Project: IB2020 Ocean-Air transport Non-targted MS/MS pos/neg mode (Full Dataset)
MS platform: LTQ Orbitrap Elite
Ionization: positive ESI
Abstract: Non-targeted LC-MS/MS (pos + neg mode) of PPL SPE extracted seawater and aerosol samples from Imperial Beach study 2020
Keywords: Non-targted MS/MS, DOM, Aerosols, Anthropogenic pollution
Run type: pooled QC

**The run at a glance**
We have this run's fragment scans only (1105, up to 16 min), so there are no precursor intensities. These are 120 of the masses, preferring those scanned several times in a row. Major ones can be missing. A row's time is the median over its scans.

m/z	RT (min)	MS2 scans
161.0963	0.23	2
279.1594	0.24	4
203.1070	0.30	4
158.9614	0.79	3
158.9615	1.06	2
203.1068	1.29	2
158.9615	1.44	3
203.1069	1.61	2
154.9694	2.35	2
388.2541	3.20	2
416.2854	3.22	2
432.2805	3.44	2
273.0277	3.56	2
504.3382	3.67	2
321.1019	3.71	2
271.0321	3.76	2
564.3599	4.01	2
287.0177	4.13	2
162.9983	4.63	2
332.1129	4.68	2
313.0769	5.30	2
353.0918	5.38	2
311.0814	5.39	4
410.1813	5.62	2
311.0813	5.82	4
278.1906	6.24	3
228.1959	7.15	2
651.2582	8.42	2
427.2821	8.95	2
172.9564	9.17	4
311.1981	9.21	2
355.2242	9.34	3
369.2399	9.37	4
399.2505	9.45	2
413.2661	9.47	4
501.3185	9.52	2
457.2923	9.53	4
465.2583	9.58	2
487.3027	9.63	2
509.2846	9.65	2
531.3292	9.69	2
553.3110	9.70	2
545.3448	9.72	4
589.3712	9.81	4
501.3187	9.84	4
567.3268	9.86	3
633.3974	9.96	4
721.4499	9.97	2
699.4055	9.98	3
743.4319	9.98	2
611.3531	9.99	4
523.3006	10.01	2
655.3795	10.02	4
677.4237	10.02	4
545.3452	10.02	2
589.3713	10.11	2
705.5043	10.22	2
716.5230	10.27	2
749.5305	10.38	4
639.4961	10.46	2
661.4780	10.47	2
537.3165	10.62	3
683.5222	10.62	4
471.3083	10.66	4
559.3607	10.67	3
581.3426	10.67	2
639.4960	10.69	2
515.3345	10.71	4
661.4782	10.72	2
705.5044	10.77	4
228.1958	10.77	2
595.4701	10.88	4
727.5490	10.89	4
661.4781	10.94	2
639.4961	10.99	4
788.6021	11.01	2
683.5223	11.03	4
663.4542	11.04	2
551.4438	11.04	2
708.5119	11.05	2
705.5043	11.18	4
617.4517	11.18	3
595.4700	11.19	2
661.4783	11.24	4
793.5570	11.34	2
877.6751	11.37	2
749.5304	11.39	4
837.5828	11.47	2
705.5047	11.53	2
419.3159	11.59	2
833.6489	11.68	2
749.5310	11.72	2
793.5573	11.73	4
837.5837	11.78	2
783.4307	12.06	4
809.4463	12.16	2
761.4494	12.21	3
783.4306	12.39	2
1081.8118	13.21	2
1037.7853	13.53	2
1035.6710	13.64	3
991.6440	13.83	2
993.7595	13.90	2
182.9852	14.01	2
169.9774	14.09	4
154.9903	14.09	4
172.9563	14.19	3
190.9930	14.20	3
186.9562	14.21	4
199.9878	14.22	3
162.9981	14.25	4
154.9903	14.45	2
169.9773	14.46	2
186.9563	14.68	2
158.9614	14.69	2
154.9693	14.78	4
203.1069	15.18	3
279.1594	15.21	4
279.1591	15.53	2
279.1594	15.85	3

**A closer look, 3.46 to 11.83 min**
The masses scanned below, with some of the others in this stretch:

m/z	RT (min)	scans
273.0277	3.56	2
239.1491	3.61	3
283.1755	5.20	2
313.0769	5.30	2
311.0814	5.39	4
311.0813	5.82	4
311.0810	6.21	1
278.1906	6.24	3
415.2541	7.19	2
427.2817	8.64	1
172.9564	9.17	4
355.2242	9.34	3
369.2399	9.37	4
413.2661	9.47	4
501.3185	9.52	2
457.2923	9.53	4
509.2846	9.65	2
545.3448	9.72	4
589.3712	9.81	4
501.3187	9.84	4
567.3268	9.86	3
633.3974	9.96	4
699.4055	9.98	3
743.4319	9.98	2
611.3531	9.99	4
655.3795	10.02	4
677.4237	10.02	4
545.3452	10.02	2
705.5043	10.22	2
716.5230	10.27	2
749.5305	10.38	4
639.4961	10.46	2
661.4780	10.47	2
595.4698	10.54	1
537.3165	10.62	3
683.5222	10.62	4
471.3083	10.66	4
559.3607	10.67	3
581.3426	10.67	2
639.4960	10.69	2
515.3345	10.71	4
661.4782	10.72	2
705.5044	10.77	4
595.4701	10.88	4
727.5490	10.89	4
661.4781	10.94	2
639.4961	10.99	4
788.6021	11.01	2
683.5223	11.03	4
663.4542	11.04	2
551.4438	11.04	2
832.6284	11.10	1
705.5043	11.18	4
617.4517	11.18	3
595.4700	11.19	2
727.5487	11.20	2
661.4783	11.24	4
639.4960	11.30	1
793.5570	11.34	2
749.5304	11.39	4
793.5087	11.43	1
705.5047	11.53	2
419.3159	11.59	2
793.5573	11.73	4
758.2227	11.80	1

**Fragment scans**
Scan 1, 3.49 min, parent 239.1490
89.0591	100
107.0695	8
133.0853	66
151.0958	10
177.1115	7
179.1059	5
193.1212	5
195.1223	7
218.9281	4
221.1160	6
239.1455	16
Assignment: [M+H]+ of C10H22O6; best candidate, uncertain: pentaethylene glycol, OCCOCCOCCOCCOCCO. Confidence 0.60. Class: Organooxygen compounds.
Annotated peaks: 239.1455 C10H23O6+ (precursor); 195.1223 C8H19O5+ (loss of C2H4O); 151.0958 C6H15O4+ (loss of C4H8O2); 107.0695 C4H11O3+ (loss of C6H12O3); 89.0591 C4H9O2+ (loss of C6H14O4)
Chance of each structure for C10H22O6 [M+H]+: pentaethylene glycol, OCCOCCOCCOCCOCCO: 0.60; not listed: 0.40

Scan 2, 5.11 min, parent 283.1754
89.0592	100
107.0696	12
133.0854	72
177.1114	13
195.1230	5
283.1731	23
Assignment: Likely Hexaethylene glycol, OCCOCCOCCOCCOCCOCCO or a close isomer (C12H26O7, [M+H]+). Confidence 0.80. Class: Organooxygen compounds.
Annotated peaks: 283.1731 C12H27O7+ (precursor); 107.0696 C4H11O3+ (loss of C8H16O4); 89.0592 C4H9O2+ (loss of C8H18O5)
Chance of each structure for C12H26O7 [M+H]+: Hexaethylene glycol, OCCOCCOCCOCCOCCOCCO: 0.41; not listed: 0.59

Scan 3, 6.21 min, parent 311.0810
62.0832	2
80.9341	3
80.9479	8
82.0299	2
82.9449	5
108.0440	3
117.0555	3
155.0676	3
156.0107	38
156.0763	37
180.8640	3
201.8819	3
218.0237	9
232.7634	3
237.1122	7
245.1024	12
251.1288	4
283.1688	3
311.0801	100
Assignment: [M+H]+ of C12H14N4O4S, probably Sulfadimethoxine, COc1cc(NS(=O)(=O)c2ccc(N)cc2)nc(OC)n1. Confidence 0.74. Class: Benzene and substituted derivatives. A better scan would help confirm this.
Annotated peaks: 311.0801 C12H15N4O4S+ (precursor); 245.1024 C12H13N4O2+ (loss of H2O2S); 156.0763 C6H10N3O2+ (piece *Nc1cc(OC)nc(OC)n1); 156.0107 C6H6NO2S+ (piece *S(=O)(=O)c1ccc(N)cc1); 108.0440 C6H6NO+
Chance of each structure for C12H14N4O4S [M+H]+: Sulfadimethoxine, COc1cc(NS(=O)(=O)c2ccc(N)cc2)nc(OC)n1: 0.74; sulphamoprine, COc1cc(OC)nc(NS(=O)(=O)c2ccc(N)cc2)n1: 0.08; Sulfadoxine, COc1ncnc(NS(=O)(=O)c2ccc(N)cc2)c1OC: 0.05; not listed: 0.13

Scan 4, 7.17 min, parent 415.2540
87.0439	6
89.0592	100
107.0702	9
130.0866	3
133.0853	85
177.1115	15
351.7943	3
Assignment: [M+H]+ of C18H38O10; best candidate, uncertain: Nonaethylene glycol, OCCOCCOCCOCCOCCOCCOCCOCCOCCO. Confidence 0.59. Class: Organooxygen compounds.
Annotated peaks: 107.0702 C4H11O3+; 89.0592 C4H9O2+; 87.0439 C4H7O2+
Chance of each structure for C18H38O10 [M+H]+: Nonaethylene glycol, OCCOCCOCCOCCOCCOCCOCCOCCOCCO: 0.59; not listed: 0.41

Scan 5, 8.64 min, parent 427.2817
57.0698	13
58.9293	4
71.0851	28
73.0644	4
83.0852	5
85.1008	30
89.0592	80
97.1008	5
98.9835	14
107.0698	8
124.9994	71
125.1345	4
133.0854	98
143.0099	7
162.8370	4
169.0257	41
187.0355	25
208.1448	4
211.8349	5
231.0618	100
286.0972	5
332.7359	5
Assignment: [M+H]+ of C20H43O7P; a weak lead is 2-[2-(2-tetradecoxyethoxy)ethoxy]ethyl dihydrogen phosphate, CCCCCCCCCCCCCCOCCOCCOCCOP(=O)(O)O or something close to it. Confidence 0.52.
Annotated peaks: 231.0618 C6H16O7P+ (loss of C14H28); 187.0355 C4H12O6P+; 169.0257 C4H10O5P+; 143.0099 C2H8O5P+; 124.9994 C2H6O4P+; 107.0698 C4H11O3+; 98.9835 H4O4P+; 97.1008 C7H13+; 89.0592 C4H9O2+; 85.1008 C6H13+; 83.0852 C6H11+; 73.0644 C4H9O+; 71.0851 C5H11+; 57.0698 C4H9+
Chance of each structure for C20H43O7P [M+H]+: 2-[2-(2-tetradecoxyethoxy)ethoxy]ethyl dihydrogen phosphate, CCCCCCCCCCCCCCOCCOCCOCCOP(=O)(O)O: 0.43; not listed: 0.57

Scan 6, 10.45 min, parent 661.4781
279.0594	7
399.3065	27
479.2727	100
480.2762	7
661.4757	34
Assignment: C34H71NaO8P+; most likely C34H71O8P as [M+Na]+. No structure assigned. This ion alone may not settle the call. Confidence 0.75.
Annotated peaks: 661.4757 C34H71NaO8P+ (precursor); 479.2727 C21H45NaO8P+ (loss of C13H26); 399.3065 C21H44NaO5+; 279.0594 C8H17NaO7P+

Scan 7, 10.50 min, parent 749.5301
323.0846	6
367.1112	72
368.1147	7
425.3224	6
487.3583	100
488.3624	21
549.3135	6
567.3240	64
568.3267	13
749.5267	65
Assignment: No annotation.

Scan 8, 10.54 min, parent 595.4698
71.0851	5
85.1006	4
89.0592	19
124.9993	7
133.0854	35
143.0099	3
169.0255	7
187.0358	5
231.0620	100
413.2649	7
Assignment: Formula candidates: C32H68O7P+, score 0.62. The first would be C32H67O7P as [M+H]+. If C32H68O7P+: assigned ions: 413.2649 C19H42O7P+, 231.0620 C6H16O7P+, 187.0358 C4H12O6P+, 169.0255 C4H10O5P+, 124.9993 C2H6O4P+, 85.1006 C6H13+, 71.0851 C5H11+.

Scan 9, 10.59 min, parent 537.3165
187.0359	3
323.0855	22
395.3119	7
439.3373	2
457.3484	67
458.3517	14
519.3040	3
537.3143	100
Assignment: C24H51NaO9P+; most likely C24H51O9P as [M+Na]+. No structure assigned. Confidence 0.79.
Annotated peaks: 537.3143 C24H51NaO9P+ (precursor); 519.3040 C24H49NaO8P+ (loss of H2O); 457.3484 C24H50NaO6+ (loss of HPO3); 395.3119 C22H44NaO4+ (loss of C2H7O5P); 323.0855 C10H21NaO8P+
Chance of each structure for C24H51O9P [M+Na]+: CCCCCCCCCCCCCCOCCOCCOCCOCCOCCOP(=O)(O)O (in silico): 0.19; not listed: 0.81

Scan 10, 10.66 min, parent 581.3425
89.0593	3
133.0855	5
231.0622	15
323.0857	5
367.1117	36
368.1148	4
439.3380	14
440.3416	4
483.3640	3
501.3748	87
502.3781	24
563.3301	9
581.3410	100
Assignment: [M+Na]+ of C26H55O10P; a weak lead is CCCCCCCCCCCCCCOCCOCCOCCOCCOCCOCCOP(=O)(O)O or something close to it. Confidence 0.53.
Annotated peaks: 581.3410 C26H55NaO10P+ (precursor); 563.3301 C26H53NaO9P+ (loss of H2O); 501.3748 C26H54NaO7+ (loss of HPO3); 439.3380 C24H48NaO5+ (loss of C2H7O5P); 367.1117 C12H25NaO9P+; 323.0857 C10H21NaO8P+

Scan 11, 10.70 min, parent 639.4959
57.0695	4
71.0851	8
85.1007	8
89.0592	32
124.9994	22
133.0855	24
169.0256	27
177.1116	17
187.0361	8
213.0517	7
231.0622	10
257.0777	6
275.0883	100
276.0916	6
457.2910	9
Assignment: C34H72O8P+; most likely C34H71O8P as [M+H]+. No structure assigned. Confidence 0.80. Class: Organic phosphoric acids and derivatives.
Annotated peaks: 457.2910 C21H46O8P+ (loss of C13H26); 275.0883 C8H20O8P+; 257.0777 C8H18O7P+; 231.0622 C6H16O7P+; 213.0517 C6H14O6P+; 187.0361 C4H12O6P+; 169.0256 C4H10O5P+; 124.9994 C2H6O4P+; 85.1007 C6H13+; 71.0851 C5H11+; 57.0695 C4H9+

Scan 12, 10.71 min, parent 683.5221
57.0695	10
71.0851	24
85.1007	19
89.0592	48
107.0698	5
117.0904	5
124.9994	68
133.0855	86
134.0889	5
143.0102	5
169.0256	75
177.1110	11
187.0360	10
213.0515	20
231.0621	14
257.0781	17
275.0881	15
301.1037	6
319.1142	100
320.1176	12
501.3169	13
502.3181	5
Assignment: Small ions: 107.0698 C4H11O3+, 89.0592 C4H9O2+, 85.1007 C6H13+, 71.0851 C5H11+, 57.0695 C4H9+. Possible markers: 89.0592 (polyethylene glycol unit). Formula candidates: C36H76O9P+, score 0.27.

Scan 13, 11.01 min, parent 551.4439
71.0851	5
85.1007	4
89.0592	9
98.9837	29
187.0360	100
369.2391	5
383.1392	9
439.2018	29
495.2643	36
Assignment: Tentative composition C30H64O6P+. Confidence 0.56.
Annotated peaks: 369.2391 C17H38O6P+ (loss of C13H26); 187.0360 C4H12O6P+; 98.9837 H4O4P+; 85.1007 C6H13+; 71.0851 C5H11+

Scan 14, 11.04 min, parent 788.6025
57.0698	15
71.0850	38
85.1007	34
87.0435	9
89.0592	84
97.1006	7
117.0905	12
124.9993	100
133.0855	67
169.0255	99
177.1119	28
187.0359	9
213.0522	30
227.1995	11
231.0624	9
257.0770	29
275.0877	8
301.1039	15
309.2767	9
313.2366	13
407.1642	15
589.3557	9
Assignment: Small ions: 117.0905 C6H13O2+, 97.1006 C7H13+, 89.0592 C4H9O2+, 87.0435 C4H7O2+, 85.1007 C6H13+, 71.0850 C5H11+, 57.0698 C4H9+. Possible markers: 89.0592 (polyethylene glycol unit).

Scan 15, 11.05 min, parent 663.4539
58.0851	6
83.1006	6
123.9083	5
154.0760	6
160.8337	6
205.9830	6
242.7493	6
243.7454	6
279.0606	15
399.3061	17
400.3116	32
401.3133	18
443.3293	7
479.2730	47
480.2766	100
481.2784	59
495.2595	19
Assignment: Ion formula C42H64O4P+; adduct and structure open. A better scan would help confirm this.

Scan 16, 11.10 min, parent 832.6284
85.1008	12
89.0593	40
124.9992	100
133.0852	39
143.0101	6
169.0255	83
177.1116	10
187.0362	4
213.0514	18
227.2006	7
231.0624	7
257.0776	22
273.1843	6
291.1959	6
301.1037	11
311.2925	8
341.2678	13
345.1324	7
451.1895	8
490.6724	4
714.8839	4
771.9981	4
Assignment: Tentative composition C42H88NO14+. What was isolated is the M+2 isotope of that ion.

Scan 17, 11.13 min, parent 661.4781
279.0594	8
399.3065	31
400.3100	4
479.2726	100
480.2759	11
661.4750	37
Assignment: C34H71NaO8P+; most likely C34H71O8P as [M+Na]+. No structure assigned. This ion alone may not settle the call. Confidence 0.75.
Annotated peaks: 661.4750 C34H71NaO8P+ (precursor); 479.2726 C21H45NaO8P+ (loss of C13H26); 399.3065 C21H44NaO5+; 279.0594 C8H17NaO7P+

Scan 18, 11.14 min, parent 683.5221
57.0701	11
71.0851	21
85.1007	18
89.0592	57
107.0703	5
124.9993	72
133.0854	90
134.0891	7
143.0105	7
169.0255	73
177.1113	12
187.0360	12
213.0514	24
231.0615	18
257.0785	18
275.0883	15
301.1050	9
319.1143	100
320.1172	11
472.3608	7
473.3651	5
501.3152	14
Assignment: Small ions: 89.0592 C4H9O2+, 85.1007 C6H13+, 71.0851 C5H11+, 57.0701 C4H9+. Possible markers: 89.0592 (polyethylene glycol unit).

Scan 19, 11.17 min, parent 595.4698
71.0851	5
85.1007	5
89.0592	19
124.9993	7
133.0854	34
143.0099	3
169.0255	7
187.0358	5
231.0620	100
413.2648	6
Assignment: Formula candidates: C32H68O7P+, score 0.63. The first would be C32H67O7P as [M+H]+. If C32H68O7P+: peaks explained: 413.2648 C19H42O7P+, 231.0620 C6H16O7P+, 187.0358 C4H12O6P+, 169.0255 C4H10O5P+, 124.9993 C2H6O4P+, 85.1007 C6H13+, 71.0851 C5H11+.

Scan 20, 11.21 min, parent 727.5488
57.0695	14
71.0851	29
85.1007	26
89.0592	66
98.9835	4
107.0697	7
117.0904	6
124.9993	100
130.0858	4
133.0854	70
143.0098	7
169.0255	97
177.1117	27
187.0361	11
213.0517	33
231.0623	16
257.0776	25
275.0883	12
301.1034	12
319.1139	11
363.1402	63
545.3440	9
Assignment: Small ions: 117.0904 C6H13O2+, 107.0697 C4H11O3+, 89.0592 C4H9O2+, 85.1007 C6H13+, 71.0851 C5H11+, 57.0695 C4H9+. Possible markers: 89.0592 (polyethylene glycol unit). Formula candidates: C38H80O10P+, score 0.31.

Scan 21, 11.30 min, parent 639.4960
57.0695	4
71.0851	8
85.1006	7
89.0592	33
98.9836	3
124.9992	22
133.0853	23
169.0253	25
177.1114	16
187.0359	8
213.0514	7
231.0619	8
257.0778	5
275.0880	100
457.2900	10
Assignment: Elutes with scan 17, and together they fit one molecule, C34H71O8P, as [M+Na]+ there and [M+H]+ here. So this ion is probably C34H72O8P+.
Annotated peaks: 457.2900 C21H46O8P+ (loss of C13H26); 275.0880 C8H20O8P+; 257.0778 C8H18O7P+; 231.0619 C6H16O7P+; 213.0514 C6H14O6P+; 187.0359 C4H12O6P+; 169.0253 C4H10O5P+; 124.9992 C2H6O4P+; 85.1006 C6H13+; 71.0851 C5H11+

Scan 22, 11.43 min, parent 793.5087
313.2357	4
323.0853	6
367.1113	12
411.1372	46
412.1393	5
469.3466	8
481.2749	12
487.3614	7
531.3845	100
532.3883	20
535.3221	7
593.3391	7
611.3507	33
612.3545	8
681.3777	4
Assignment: Tentative composition C42H74NaO12+. A better scan would help confirm this.

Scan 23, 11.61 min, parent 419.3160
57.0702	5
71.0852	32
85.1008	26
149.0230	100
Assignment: Formula candidates: C26H43O4+, score 0.87. The first would be C26H42O4 as [M+H]+. If C26H43O4+: peaks explained: 149.0230 C8H5O3+, 85.1008 C6H13+, 71.0852 C5H11+, 57.0702 C4H9+.

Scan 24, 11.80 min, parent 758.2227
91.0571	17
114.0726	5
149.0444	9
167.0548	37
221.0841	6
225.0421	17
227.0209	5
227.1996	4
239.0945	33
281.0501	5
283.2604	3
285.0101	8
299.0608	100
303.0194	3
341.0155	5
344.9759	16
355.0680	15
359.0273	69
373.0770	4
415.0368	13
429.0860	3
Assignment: Reads as siloxane background ion. Confidence 0.95.

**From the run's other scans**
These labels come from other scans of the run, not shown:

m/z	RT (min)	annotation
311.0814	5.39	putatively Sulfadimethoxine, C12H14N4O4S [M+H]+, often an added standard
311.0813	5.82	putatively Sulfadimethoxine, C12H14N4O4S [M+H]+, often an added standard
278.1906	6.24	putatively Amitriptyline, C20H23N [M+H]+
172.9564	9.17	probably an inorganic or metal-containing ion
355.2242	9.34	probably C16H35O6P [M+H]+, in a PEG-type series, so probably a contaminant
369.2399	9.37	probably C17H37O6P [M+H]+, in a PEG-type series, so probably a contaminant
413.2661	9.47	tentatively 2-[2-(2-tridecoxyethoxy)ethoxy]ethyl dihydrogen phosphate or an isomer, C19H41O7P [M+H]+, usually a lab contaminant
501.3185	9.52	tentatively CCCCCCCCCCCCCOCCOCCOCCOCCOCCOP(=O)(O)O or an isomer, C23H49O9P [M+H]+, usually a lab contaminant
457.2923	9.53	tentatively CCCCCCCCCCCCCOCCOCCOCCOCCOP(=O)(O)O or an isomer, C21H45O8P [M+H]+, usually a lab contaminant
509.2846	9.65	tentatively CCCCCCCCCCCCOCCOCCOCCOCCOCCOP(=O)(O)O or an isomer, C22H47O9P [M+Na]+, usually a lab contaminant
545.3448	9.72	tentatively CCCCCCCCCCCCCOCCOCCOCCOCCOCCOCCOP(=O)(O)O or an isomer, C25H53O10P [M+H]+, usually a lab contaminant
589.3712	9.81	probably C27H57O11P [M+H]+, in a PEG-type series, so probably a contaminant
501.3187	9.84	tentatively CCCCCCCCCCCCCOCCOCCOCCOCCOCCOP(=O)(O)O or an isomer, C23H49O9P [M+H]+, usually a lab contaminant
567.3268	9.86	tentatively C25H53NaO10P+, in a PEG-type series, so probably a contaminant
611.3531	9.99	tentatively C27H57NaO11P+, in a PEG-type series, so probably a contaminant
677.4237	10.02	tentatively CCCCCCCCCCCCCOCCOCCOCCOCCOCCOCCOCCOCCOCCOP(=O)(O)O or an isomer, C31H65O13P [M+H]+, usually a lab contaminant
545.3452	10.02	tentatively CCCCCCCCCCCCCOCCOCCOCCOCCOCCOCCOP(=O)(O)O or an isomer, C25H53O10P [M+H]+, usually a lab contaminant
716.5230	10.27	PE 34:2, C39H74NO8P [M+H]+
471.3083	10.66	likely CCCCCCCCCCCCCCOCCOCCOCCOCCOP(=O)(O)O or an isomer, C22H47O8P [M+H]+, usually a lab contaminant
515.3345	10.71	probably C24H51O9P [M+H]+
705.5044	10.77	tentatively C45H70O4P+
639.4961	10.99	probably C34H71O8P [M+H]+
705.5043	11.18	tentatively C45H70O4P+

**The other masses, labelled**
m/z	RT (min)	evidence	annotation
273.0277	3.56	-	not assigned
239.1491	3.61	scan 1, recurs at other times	tentatively pentaethylene glycol, C10H22O6 [M+H]+, usually a lab contaminant (perhaps background, or a peak's tail)
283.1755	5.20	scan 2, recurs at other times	likely Hexaethylene glycol or an isomer, C12H26O7 [M+H]+, usually a lab contaminant (perhaps background, or a peak's tail)
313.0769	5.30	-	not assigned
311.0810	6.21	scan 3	likely Sulfadimethoxine, C12H14N4O4S [M+H]+, often an added standard
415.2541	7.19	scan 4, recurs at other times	tentatively Nonaethylene glycol, C18H38O10 [M+H]+, usually a lab contaminant (perhaps background, or a peak's tail)
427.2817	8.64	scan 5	tentatively 2-[2-(2-tetradecoxyethoxy)ethoxy]ethyl dihydrogen phosphate or an isomer, C20H43O7P [M+H]+, usually a lab contaminant
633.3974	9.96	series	probably an ethoxylated polymer, in a series with steps of C2H4O
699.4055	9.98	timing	probably [M+Na]+ of the molecule that gives 677.4237 (C31H65O13P), usually a lab contaminant
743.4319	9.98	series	probably an ethoxylated polymer, in a series with steps of C2H4O
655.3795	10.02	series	probably an ethoxylated polymer, in a series with steps of C2H4O
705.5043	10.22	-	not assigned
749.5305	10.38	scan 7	not assigned
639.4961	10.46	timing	probably [M+H]+ of the molecule that gives 661.4780 (C34H71O8P)
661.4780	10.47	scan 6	probably C34H71O8P [M+Na]+
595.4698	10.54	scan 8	not assigned
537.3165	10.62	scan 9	probably C24H51O9P [M+Na]+
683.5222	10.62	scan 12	not assigned
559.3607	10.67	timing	probably [M+H]+ of the molecule that gives 581.3426 (tentatively CCCCCCCCCCCCCCOCCOCCOCCOCCOCCOCCOP(=O)(O)O or an isomer), usually a lab contaminant
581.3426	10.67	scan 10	tentatively CCCCCCCCCCCCCCOCCOCCOCCOCCOCCOCCOP(=O)(O)O or an isomer, C26H55O10P [M+Na]+, usually a lab contaminant
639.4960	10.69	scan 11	probably C34H71O8P [M+H]+
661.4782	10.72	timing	probably [M+Na]+ of the molecule that gives 639.4960 (C34H71O8P)
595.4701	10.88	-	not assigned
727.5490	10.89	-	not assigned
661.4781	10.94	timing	probably [M+Na]+ of the molecule that gives 639.4961 (C34H71O8P)
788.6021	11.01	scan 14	not assigned
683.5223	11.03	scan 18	not assigned
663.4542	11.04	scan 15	probably C42H64O4P+
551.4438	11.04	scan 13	tentatively C30H64O6P+
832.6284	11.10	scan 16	perhaps an isotope peak of C42H88NO14+
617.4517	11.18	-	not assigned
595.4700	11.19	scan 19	not assigned
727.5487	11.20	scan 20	not assigned
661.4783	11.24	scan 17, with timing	probably [M+Na]+ of the molecule that gives 639.4960 (C34H71O8P)
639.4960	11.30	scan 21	probably C34H71O8P [M+H]+
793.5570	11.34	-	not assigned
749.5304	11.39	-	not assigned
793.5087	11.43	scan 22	tentatively C42H74NaO12+
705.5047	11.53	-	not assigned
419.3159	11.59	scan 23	not assigned
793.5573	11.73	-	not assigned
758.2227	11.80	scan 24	probably a siloxane background ion

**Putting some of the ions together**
- At 10.02 min, 2 masses probably come from one molecule, tentatively CCCCCCCCCCCCCOCCOCCOCCOCCOCCOCCOCCOCCOCCOP(=O)(O)O or an isomer (C31H65O13P), usually a lab contaminant: 677.4237 [M+H]+ and 699.4055 [M+Na]+.
- At 10.47 min, 2 masses probably come from one molecule, C34H71O8P: 661.4780 [M+Na]+ and 639.4961 [M+H]+.
- At 10.67 min, 2 masses probably come from one molecule, tentatively CCCCCCCCCCCCCCOCCOCCOCCOCCOCCOCCOP(=O)(O)O or an isomer (C26H55O10P), usually a lab contaminant: 581.3426 [M+Na]+ and 559.3607 [M+H]+.
- At 10.69 min, 2 masses probably come from one molecule, C34H71O8P: 639.4960 [M+H]+ and 661.4782 [M+Na]+.
- At 10.99 min, 2 masses probably come from one molecule, C34H71O8P: 639.4961 [M+H]+ and 661.4781 [M+Na]+.
- At 11.30 min, 2 masses probably come from one molecule, C34H71O8P: 639.4960 [M+H]+ and 661.4783 [M+Na]+.